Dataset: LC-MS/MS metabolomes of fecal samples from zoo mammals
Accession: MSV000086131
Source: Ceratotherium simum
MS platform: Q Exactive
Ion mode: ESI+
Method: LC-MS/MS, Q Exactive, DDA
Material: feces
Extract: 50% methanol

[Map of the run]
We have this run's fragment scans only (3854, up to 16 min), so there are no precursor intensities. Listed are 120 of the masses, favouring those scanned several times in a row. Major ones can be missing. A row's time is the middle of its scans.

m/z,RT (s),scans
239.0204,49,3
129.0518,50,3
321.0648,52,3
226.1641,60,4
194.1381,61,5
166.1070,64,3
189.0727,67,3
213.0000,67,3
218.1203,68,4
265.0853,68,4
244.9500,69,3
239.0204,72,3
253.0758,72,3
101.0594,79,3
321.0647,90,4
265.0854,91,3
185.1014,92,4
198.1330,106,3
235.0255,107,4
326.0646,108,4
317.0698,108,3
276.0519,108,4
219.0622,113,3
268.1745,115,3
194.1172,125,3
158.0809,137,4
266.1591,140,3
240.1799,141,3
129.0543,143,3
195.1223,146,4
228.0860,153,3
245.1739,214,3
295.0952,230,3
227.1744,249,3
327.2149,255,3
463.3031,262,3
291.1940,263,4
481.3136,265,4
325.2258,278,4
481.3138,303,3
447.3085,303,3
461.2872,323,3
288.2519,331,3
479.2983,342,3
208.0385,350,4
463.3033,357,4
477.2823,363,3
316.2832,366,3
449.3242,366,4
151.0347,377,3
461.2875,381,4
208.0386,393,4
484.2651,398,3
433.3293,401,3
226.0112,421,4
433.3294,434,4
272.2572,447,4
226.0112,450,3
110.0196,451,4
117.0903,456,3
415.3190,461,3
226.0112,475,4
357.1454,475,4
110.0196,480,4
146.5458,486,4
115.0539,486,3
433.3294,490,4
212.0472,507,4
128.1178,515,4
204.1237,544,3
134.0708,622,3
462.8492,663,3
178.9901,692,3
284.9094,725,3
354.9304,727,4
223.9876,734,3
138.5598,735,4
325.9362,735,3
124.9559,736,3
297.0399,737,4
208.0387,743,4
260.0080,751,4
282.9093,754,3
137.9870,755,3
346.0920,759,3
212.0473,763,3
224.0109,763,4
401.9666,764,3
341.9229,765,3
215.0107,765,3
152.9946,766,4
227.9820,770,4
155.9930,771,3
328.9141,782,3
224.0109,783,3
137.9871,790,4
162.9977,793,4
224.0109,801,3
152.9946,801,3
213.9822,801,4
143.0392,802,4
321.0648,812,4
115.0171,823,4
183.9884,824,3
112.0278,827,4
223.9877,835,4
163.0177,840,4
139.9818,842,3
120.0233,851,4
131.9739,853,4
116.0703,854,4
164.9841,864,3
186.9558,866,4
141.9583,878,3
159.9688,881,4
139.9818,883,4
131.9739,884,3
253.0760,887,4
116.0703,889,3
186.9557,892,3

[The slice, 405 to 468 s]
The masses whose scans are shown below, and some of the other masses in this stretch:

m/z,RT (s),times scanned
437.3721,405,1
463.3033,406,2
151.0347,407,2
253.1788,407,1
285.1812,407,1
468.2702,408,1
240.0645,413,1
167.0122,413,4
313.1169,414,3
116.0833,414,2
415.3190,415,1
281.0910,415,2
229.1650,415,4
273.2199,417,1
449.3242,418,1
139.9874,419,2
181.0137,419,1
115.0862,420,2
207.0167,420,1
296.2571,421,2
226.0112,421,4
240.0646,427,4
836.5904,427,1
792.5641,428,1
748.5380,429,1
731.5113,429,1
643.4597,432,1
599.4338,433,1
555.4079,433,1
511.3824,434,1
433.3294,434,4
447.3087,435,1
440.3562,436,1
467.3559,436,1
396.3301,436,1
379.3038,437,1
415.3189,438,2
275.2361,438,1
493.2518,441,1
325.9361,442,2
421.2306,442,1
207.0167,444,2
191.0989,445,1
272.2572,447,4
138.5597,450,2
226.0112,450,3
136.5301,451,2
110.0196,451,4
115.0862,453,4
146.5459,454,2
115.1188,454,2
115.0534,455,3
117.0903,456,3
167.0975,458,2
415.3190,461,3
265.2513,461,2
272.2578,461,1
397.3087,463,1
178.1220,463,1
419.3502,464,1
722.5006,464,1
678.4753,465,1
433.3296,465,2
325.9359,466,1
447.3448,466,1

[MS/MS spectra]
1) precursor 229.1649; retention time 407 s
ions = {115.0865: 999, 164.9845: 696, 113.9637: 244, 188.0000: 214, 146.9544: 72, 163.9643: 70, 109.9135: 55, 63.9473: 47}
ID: The ion is C10H21N4O2+.

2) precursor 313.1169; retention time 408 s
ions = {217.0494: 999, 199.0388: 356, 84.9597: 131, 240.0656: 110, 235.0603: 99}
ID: Ranked ion formulas (unconfirmed): C17H17N2O4+, score 0.87. Top candidate: [M+H]+ of C17H16N2O4. If C17H17N2O4+: assigned product ions: 240.0656 C14H10NO3+, 217.0494 C12H9O4+, 199.0388 C12H7O3+.

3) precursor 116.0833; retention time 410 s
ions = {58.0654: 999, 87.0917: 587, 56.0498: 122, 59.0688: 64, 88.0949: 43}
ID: Small ions: 58.0654 C3H8N+, 56.0498 C3H6N+.

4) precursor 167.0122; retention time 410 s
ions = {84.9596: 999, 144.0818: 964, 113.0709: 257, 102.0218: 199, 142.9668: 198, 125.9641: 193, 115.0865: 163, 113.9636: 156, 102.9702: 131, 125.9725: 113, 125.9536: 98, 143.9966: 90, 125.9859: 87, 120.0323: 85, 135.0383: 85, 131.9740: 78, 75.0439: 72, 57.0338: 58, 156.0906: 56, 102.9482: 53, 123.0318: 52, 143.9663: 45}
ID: Probably not a sample metabolite as such: calcium adduct ion, CaC5H7N2O2+.

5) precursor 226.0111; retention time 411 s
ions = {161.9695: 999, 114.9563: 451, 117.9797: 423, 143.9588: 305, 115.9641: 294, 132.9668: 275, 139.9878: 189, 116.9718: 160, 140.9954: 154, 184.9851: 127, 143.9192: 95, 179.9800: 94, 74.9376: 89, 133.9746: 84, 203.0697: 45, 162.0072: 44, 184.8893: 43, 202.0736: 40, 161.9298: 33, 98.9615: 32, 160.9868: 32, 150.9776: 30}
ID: Reads as inorganic or metal-containing ion.

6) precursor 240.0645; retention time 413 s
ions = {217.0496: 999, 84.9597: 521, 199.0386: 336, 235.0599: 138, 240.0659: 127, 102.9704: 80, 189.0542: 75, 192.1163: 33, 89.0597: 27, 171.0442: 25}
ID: Probably not a sample metabolite as such: calcium adduct ion, CaC8H14N3O3+.

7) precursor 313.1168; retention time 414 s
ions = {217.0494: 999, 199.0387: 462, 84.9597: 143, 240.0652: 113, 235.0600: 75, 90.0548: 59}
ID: Ranked ion formulas (unconfirmed): C17H17N2O4+, score 0.82. Top candidate: [M+H]+ of C17H16N2O4. If C17H17N2O4+: fragment formulas: 240.0652 C14H10NO3+, 217.0494 C12H9O4+, 199.0387 C12H7O3+, 90.0548 C3H8NO2+.

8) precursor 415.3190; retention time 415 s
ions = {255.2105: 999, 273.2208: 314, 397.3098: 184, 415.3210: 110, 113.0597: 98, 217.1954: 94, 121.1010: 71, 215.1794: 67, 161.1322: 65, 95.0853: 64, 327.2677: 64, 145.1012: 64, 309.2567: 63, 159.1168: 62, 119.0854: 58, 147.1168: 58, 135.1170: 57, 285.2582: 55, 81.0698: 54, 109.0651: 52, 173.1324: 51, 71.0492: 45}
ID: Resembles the [M+H-H2O]+ spectrum of Tigogenin (CC1CCC2(OC1)OC1CC3C4CCC5CC(O)CCC5(C)C4CCC3(C)C1C2C, m/z 399.3258); the precursor differs by +O. That gives C27H43O3+. The link is tentative.
Peaks:
- 415.3210 = C27H43O3+ (precursor)
- 397.3098 = C27H41O2+ loss of H2O
- 285.2582 = C21H33+
- 255.2105 = C19H27+
- 217.1954 = C16H25+
- 215.1794 = C16H23+
- 173.1324 = C13H17+
- 161.1322 = C12H17+
- 159.1168 = C12H15+
- 147.1168 = C11H15+
- 145.1012 = C11H13+
- 135.1170 = C10H15+
- 121.1010 = C9H13+
- 119.0854 = C9H11+
- 113.0597 = C6H9O2+
- 109.0651 = C7H9O+
- 95.0853 = C7H11+
- 81.0698 = C6H9+
- 71.0492 = C4H7O+

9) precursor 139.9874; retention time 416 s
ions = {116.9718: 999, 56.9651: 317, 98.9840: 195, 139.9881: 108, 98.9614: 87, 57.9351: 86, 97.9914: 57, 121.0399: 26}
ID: Reads as inorganic or metal-containing ion.

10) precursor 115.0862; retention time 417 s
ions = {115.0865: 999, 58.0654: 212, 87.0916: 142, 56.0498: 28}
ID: C5H11N2O+; most likely C5H10N2O as [M+H]+. No structure assigned.
Candidates for C5H10N2O [M+H]+, with the chance of each:
- 1,3-Dimethyl-2-imidazolidinone, CN1CCN(C)C1=O 0.34
- 1-methylpiperazin-2-one, CN1CCNCC1=O 0.07
- something else 0.59
Peaks:
- 115.0865 = C5H11N2O+ (precursor)
- 87.0916 = C4H11N2+ loss of CO
- 58.0654 = C3H8N+ loss of C2H3NO
- 56.0498 = C3H6N+ loss of C2H5NO

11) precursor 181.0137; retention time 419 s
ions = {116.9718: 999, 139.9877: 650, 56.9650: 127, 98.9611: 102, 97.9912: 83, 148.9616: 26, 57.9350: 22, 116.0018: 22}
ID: Reads as inorganic or metal-containing ion.

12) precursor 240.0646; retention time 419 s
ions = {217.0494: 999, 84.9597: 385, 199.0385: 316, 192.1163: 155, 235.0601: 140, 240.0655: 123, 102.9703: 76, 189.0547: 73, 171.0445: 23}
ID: Probably not a sample metabolite as such: calcium adduct ion, CaC8H14N3O3+.

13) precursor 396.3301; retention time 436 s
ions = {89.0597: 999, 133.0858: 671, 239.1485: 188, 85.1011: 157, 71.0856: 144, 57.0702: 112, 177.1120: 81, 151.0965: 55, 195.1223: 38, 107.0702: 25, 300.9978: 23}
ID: C20H46NO6+; most likely C20H42O6 as [M+NH4]+. No structure assigned. Likely class: Organooxygen compounds.
Candidates for C20H42O6 [M+NH4]+, with the chance of each:
- 2-[2-[2-[2-(2-decoxyethoxy)ethoxy]ethoxy]ethoxy]ethanol, CCCCCCCCCCOCCOCCOCCOCCOCCO 0.14
- CCCCCCCCC(C)OCCOCCOCCOCCOCCO 0.13
- CCCCCCC(C)CCOCCOCCOCCOCCOCCO 0.04
- CCCCCCCC(CC)OCCOCCOCCOCCOCCO 0.03
- something else 0.66
Peaks:
- 239.1485 = C10H23O6+
- 177.1120 = C8H17O4+
- 151.0965 = C6H15O4+
- 133.0858 = C6H13O3+
- 89.0597 = C4H9O2+
- 85.1011 = C6H13+
- 71.0856 = C5H11+
- 57.0702 = C4H9+

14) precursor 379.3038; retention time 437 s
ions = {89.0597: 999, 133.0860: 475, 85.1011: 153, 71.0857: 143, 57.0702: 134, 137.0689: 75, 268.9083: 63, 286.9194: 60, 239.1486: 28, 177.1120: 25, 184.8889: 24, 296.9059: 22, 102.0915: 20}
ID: Appears at about the same time as scan 13, and together they fit one molecule, C20H42O6, as [M+NH4]+ there and [M+H]+ here. [M+H]+ of C20H42O6; a weak lead is 2-[2-[2-[2-(2-decoxyethoxy)ethoxy]ethoxy]ethoxy]ethanol, CCCCCCCCCCOCCOCCOCCOCCOCCO or something close to it. Likely class: Organooxygen compounds.
Peaks:
- 133.0860 = C6H13O3+
- 89.0597 = C4H9O2+
- 85.1011 = C6H13+
- 71.0857 = C5H11+
- 57.0702 = C4H9+

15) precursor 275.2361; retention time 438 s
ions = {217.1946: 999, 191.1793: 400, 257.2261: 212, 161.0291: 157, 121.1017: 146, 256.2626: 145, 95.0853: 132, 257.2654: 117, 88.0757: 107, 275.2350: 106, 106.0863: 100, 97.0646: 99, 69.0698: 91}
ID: The ion is C19H31O+.
Peaks:
- 275.2350 = C19H31O+ (precursor)
- 257.2261 = C19H29+ loss of H2O
- 217.1946 = C16H25+ loss of C3H6O
- 191.1793 = C14H23+ loss of C5H8O
- 121.1017 = C9H13+
- 97.0646 = C6H9O+
- 95.0853 = C7H11+
- 69.0698 = C5H9+

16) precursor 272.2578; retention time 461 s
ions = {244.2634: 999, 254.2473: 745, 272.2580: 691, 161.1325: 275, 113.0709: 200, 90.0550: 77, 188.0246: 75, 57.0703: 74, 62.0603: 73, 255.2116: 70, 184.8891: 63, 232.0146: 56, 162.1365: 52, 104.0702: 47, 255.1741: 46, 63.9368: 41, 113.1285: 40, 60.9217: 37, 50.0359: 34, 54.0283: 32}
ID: C16H34NO2+; most likely C16H33NO2 as [M+H]+. No structure assigned. This scan alone may not settle the call.
Peaks:
- 272.2580 = C16H34NO2+ (precursor)
- 254.2473 = C16H32NO+ loss of H2O
- 244.2634 = C15H34NO+ loss of CO
- 104.0702 = C4H10NO2+
- 90.0550 = C3H8NO2+
- 62.0603 = C2H8NO+
- 57.0703 = C4H9+

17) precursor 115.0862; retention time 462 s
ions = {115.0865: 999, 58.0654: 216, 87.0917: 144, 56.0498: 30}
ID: C5H11N2O+; most likely C5H10N2O as [M+H]+. No structure assigned.
Candidates for C5H10N2O [M+H]+, with the chance of each:
- 1,3-Dimethyl-2-imidazolidinone, CN1CCN(C)C1=O 0.34
- 1-methylpiperazin-2-one, CN1CCNCC1=O 0.07
- something else 0.59
Peaks:
- 115.0865 = C5H11N2O+ (precursor)
- 87.0917 = C4H11N2+ loss of CO
- 58.0654 = C3H8N+ loss of C2H3NO
- 56.0498 = C3H6N+ loss of C2H5NO

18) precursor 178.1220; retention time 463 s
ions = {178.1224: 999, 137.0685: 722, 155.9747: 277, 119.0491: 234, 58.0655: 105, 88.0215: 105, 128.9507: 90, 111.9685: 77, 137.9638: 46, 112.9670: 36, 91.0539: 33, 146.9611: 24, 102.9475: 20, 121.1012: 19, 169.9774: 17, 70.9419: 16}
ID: Best ion formula, uncertain: C11H16NO+.

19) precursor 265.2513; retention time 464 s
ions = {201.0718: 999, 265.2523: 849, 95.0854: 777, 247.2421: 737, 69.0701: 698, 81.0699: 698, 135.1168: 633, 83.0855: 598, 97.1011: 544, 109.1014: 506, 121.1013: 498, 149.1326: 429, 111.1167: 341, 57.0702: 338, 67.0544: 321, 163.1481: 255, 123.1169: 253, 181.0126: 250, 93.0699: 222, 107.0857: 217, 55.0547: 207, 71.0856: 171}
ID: The ion is C18H33O+. Likely class: Fatty Acyls.
Peaks:
- 265.2523 = C18H33O+ (precursor)
- 247.2421 = C18H31+ loss of H2O
- 163.1481 = C12H19+
- 149.1326 = C11H17+
- 135.1168 = C10H15+
- 123.1169 = C9H15+
- 121.1013 = C9H13+
- 111.1167 = C8H15+
- 109.1014 = C8H13+
- 107.0857 = C8H11+
- 97.1011 = C7H13+
- 95.0854 = C7H11+
- 93.0699 = C7H9+
- 83.0855 = C6H11+
- 81.0699 = C6H9+
- 71.0856 = C5H11+
- 69.0701 = C5H9+
- 67.0544 = C5H7+
- 57.0702 = C4H9+
- 55.0547 = C4H7+

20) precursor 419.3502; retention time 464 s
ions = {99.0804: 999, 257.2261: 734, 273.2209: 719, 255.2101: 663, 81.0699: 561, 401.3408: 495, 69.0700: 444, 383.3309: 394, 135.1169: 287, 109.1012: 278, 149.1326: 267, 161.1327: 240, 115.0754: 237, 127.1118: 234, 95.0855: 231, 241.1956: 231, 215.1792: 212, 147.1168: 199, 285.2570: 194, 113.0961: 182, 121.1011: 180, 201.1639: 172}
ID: The ion is C27H47O3+. Likely class: Steroids and steroid derivatives.
Peaks:
- 401.3408 = C27H45O2+ loss of H2O
- 383.3309 = C27H43O+ loss of 2 H2O
- 285.2570 = C21H33+
- 273.2209 = C19H29O+
- 257.2261 = C19H29+
- 215.1792 = C16H23+
- 201.1639 = C15H21+
- 161.1327 = C12H17+
- 149.1326 = C11H17+
- 147.1168 = C11H15+
- 135.1169 = C10H15+
- 127.1118 = C8H15O+
- 121.1011 = C9H13+
- 115.0754 = C6H11O2+
- 113.0961 = C7H13O+
- 109.1012 = C8H13+
- 99.0804 = C6H11O+
- 95.0855 = C7H11+
- 81.0699 = C6H9+
- 69.0700 = C5H9+

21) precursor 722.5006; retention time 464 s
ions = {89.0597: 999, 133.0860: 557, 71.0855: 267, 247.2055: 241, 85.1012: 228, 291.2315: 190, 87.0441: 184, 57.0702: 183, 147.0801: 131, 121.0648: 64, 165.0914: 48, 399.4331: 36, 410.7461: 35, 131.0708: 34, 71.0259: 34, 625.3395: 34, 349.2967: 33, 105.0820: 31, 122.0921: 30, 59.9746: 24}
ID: [M+NH4]+ of C37H68O12; a weak lead is CCCCCCCCCc1ccc(OCCOCCOCCOCCOCCOCCOCCOCCOCCOCCOCCO)cc1 or something close to it.
Candidates for C37H68O12 [M+NH4]+, with the chance of each:
- CCCCCCCCCc1ccc(OCCOCCOCCOCCOCCOCCOCCOCCOCCOCCOCCO)cc1 0.37
- CCCCCCC(C)(C)c1ccc(OCCOCCOCCOCCOCCOCCOCCOCCOCCOCCOCCO)cc1 0.11
- CCC(C)CCC(CC)c1ccc(OCCOCCOCCOCCOCCOCCOCCOCCOCCOCCOCCO)cc1 0.06
- something else 0.46
Peaks:
- 291.2315 = C19H31O2+
- 247.2055 = C17H27O+
- 165.0914 = C10H13O2+
- 147.0801 = C10H11O+
- 133.0860 = C6H13O3+
- 121.0648 = C8H9O+
- 89.0597 = C4H9O2+
- 87.0441 = C4H7O2+
- 85.1012 = C6H13+
- 71.0855 = C5H11+
- 57.0702 = C4H9+

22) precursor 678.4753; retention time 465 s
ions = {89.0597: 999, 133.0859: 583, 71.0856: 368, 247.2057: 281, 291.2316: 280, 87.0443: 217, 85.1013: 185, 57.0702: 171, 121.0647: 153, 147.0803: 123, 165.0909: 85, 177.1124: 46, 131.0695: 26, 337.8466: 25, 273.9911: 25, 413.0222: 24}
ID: C35H68NO11+; most likely C35H64O11 as [M+NH4]+. No structure assigned. Likely class: Phenol ethers.
Candidates for C35H64O11 [M+NH4]+, with the chance of each:
- CCCCCCCCCc1ccc(OCCOCCOCCOCCOCCOCCOCCOCCOCCOCCO)cc1 0.29
- CCCCCCC(C)(C)c1ccc(OCCOCCOCCOCCOCCOCCOCCOCCOCCOCCO)cc1 0.14
- CC(C)C(C)CC(C)(C)c1ccc(OCCOCCOCCOCCOCCOCCOCCOCCOCCOCCO)cc1 0.06
- CC(C)CCCCCCc1ccc(OCCOCCOCCOCCOCCOCCOCCOCCOCCOCCO)cc1 0.03
- something else 0.48
Peaks:
- 291.2316 = C19H31O2+
- 247.2057 = C17H27O+
- 177.1124 = C8H17O4+
- 165.0909 = C10H13O2+
- 147.0803 = C10H11O+
- 133.0859 = C6H13O3+
- 121.0647 = C8H9O+
- 89.0597 = C4H9O2+
- 87.0443 = C4H7O2+
- 85.1013 = C6H13+
- 71.0856 = C5H11+
- 57.0702 = C4H9+

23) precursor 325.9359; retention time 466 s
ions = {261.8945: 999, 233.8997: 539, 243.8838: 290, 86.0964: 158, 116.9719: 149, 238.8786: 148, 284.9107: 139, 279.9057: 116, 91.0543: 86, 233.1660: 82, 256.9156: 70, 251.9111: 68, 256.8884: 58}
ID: Reads as inorganic or metal-containing ion.

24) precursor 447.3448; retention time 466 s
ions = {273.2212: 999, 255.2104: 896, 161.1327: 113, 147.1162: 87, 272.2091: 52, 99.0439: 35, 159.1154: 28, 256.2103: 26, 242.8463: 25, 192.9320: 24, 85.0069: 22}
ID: C28H47O4+; most likely C28H46O4 as [M+H]+. No structure assigned.
Candidates for C28H46O4 [M+H]+, with the chance of each:
- CC1C2C(CC3C4CCC5CC(O)CCC5(C)C4CCC32C)OC12CCC(C)(CO)CO2 (in silico) 0.14
- COC1CCC2(C)C(CCC3C2CCC2(C)C3CC3OC4(OCC(C)CC4O)C(C)C32)C1 0.07
- COCC1C2C(CC3C4CC(O)C5CCCCC5(C)C4CCC32C)OC12CCC(C)CO2 0.05
- COCC1C2C(CC3C4CCC5(O)CCCCC5(C)C4CCC32C)OC12CCC(C)CO2 0.03
- something else 0.71
Peaks:
- 273.2212 = C19H29O+
- 255.2104 = C19H27+
- 161.1327 = C12H17+
- 147.1162 = C11H15+

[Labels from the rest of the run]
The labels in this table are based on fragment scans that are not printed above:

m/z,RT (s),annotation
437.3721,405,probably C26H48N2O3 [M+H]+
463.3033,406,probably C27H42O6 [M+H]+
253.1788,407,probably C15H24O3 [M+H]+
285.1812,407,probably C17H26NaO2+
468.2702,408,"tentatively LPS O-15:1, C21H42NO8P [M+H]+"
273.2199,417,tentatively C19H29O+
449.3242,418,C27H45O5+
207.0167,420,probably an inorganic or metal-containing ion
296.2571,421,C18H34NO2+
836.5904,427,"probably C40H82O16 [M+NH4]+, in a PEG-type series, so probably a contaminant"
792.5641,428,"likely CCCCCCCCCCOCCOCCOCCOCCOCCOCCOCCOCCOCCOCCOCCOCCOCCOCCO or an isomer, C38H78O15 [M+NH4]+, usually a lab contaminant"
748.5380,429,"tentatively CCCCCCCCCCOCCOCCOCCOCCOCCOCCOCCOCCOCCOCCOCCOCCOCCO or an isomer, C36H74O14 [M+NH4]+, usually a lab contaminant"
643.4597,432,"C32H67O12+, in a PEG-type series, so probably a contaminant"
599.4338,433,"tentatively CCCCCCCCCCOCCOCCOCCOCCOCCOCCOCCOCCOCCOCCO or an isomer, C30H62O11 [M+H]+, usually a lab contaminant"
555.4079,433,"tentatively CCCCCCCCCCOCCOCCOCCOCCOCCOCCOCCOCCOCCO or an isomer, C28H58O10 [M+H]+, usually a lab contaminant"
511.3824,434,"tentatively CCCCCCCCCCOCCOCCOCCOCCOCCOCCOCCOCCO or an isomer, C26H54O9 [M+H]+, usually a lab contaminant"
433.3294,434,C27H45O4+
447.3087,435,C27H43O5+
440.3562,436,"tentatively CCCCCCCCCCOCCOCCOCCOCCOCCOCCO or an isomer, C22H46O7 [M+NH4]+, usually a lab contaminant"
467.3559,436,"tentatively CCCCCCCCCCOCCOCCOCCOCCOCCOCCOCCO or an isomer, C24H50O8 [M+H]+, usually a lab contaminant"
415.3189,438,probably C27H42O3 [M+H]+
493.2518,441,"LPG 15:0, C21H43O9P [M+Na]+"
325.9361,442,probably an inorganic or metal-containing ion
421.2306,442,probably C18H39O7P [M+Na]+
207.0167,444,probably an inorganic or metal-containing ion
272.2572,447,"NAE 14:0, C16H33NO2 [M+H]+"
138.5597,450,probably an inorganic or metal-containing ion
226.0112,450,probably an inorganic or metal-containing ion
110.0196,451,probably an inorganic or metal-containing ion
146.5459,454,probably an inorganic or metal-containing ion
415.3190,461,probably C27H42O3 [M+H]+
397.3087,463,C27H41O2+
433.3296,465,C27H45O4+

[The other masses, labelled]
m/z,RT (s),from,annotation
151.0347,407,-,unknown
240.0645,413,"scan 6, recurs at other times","probably a calcium adduct ion (perhaps background, or a peak's tail)"
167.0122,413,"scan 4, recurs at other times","probably a calcium adduct ion (perhaps background, or a peak's tail)"
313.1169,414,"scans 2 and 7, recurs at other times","unknown (perhaps background, or a peak's tail)"
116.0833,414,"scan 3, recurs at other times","unknown (perhaps background, or a peak's tail)"
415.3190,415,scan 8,C27H43O3+
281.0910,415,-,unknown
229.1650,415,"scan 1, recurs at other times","probably C10H21N4O2+ (perhaps background, or a peak's tail)"
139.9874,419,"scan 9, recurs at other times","probably an inorganic or metal-containing ion (perhaps background, or a peak's tail)"
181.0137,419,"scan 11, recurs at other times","probably an inorganic or metal-containing ion (perhaps background, or a peak's tail)"
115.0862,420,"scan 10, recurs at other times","probably C5H10N2O [M+H]+ (perhaps background, or a peak's tail)"
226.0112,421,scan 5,probably an inorganic or metal-containing ion
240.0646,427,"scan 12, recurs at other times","probably a calcium adduct ion (perhaps background, or a peak's tail)"
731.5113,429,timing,"probably [M+H]+ of the molecule that gives 748.5380 (C36H74O14), usually a lab contaminant"
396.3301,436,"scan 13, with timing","probably [M+NH4]+ of the molecule that gives 379.3038 (C20H42O6), usually a lab contaminant"
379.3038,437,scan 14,"tentatively 2-[2-[2-[2-(2-decoxyethoxy)ethoxy]ethoxy]ethoxy]ethanol or an isomer, C20H42O6 [M+H]+, usually a lab contaminant"
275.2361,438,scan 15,C19H31O+
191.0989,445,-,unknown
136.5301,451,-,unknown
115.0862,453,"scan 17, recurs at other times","probably C5H10N2O [M+H]+ (perhaps background, or a peak's tail)"
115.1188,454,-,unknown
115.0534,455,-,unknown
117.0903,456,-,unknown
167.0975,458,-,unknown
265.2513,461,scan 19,C18H33O+
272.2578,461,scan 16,probably C16H33NO2 [M+H]+
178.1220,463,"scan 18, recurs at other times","tentatively C11H16NO+ (perhaps background, or a peak's tail)"
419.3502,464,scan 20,C27H47O3+
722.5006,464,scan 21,"tentatively CCCCCCCCCc1ccc(OCCOCCOCCOCCOCCOCCOCCOCCOCCOCCOCCO)cc1 or an isomer, C37H68O12 [M+NH4]+, usually a lab contaminant"
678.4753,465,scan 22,"probably C35H64O11 [M+NH4]+, in a PEG-type series, so probably a contaminant"
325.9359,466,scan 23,probably an inorganic or metal-containing ion
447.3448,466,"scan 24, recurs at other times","probably C28H46O4 [M+H]+ (perhaps background, or a peak's tail)"

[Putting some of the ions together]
- At 429 s, 2 masses probably come from one molecule, tentatively CCCCCCCCCCOCCOCCOCCOCCOCCOCCOCCOCCOCCOCCOCCOCCOCCO or an isomer (C36H74O14), usually a lab contaminant: 748.5380 [M+NH4]+ and 731.5113 [M+H]+.
- At 437 s, 2 masses probably come from one molecule, tentatively 2-[2-[2-[2-(2-decoxyethoxy)ethoxy]ethoxy]ethoxy]ethanol or an isomer (C20H42O6), usually a lab contaminant: 379.3038 [M+H]+ and 396.3301 [M+NH4]+.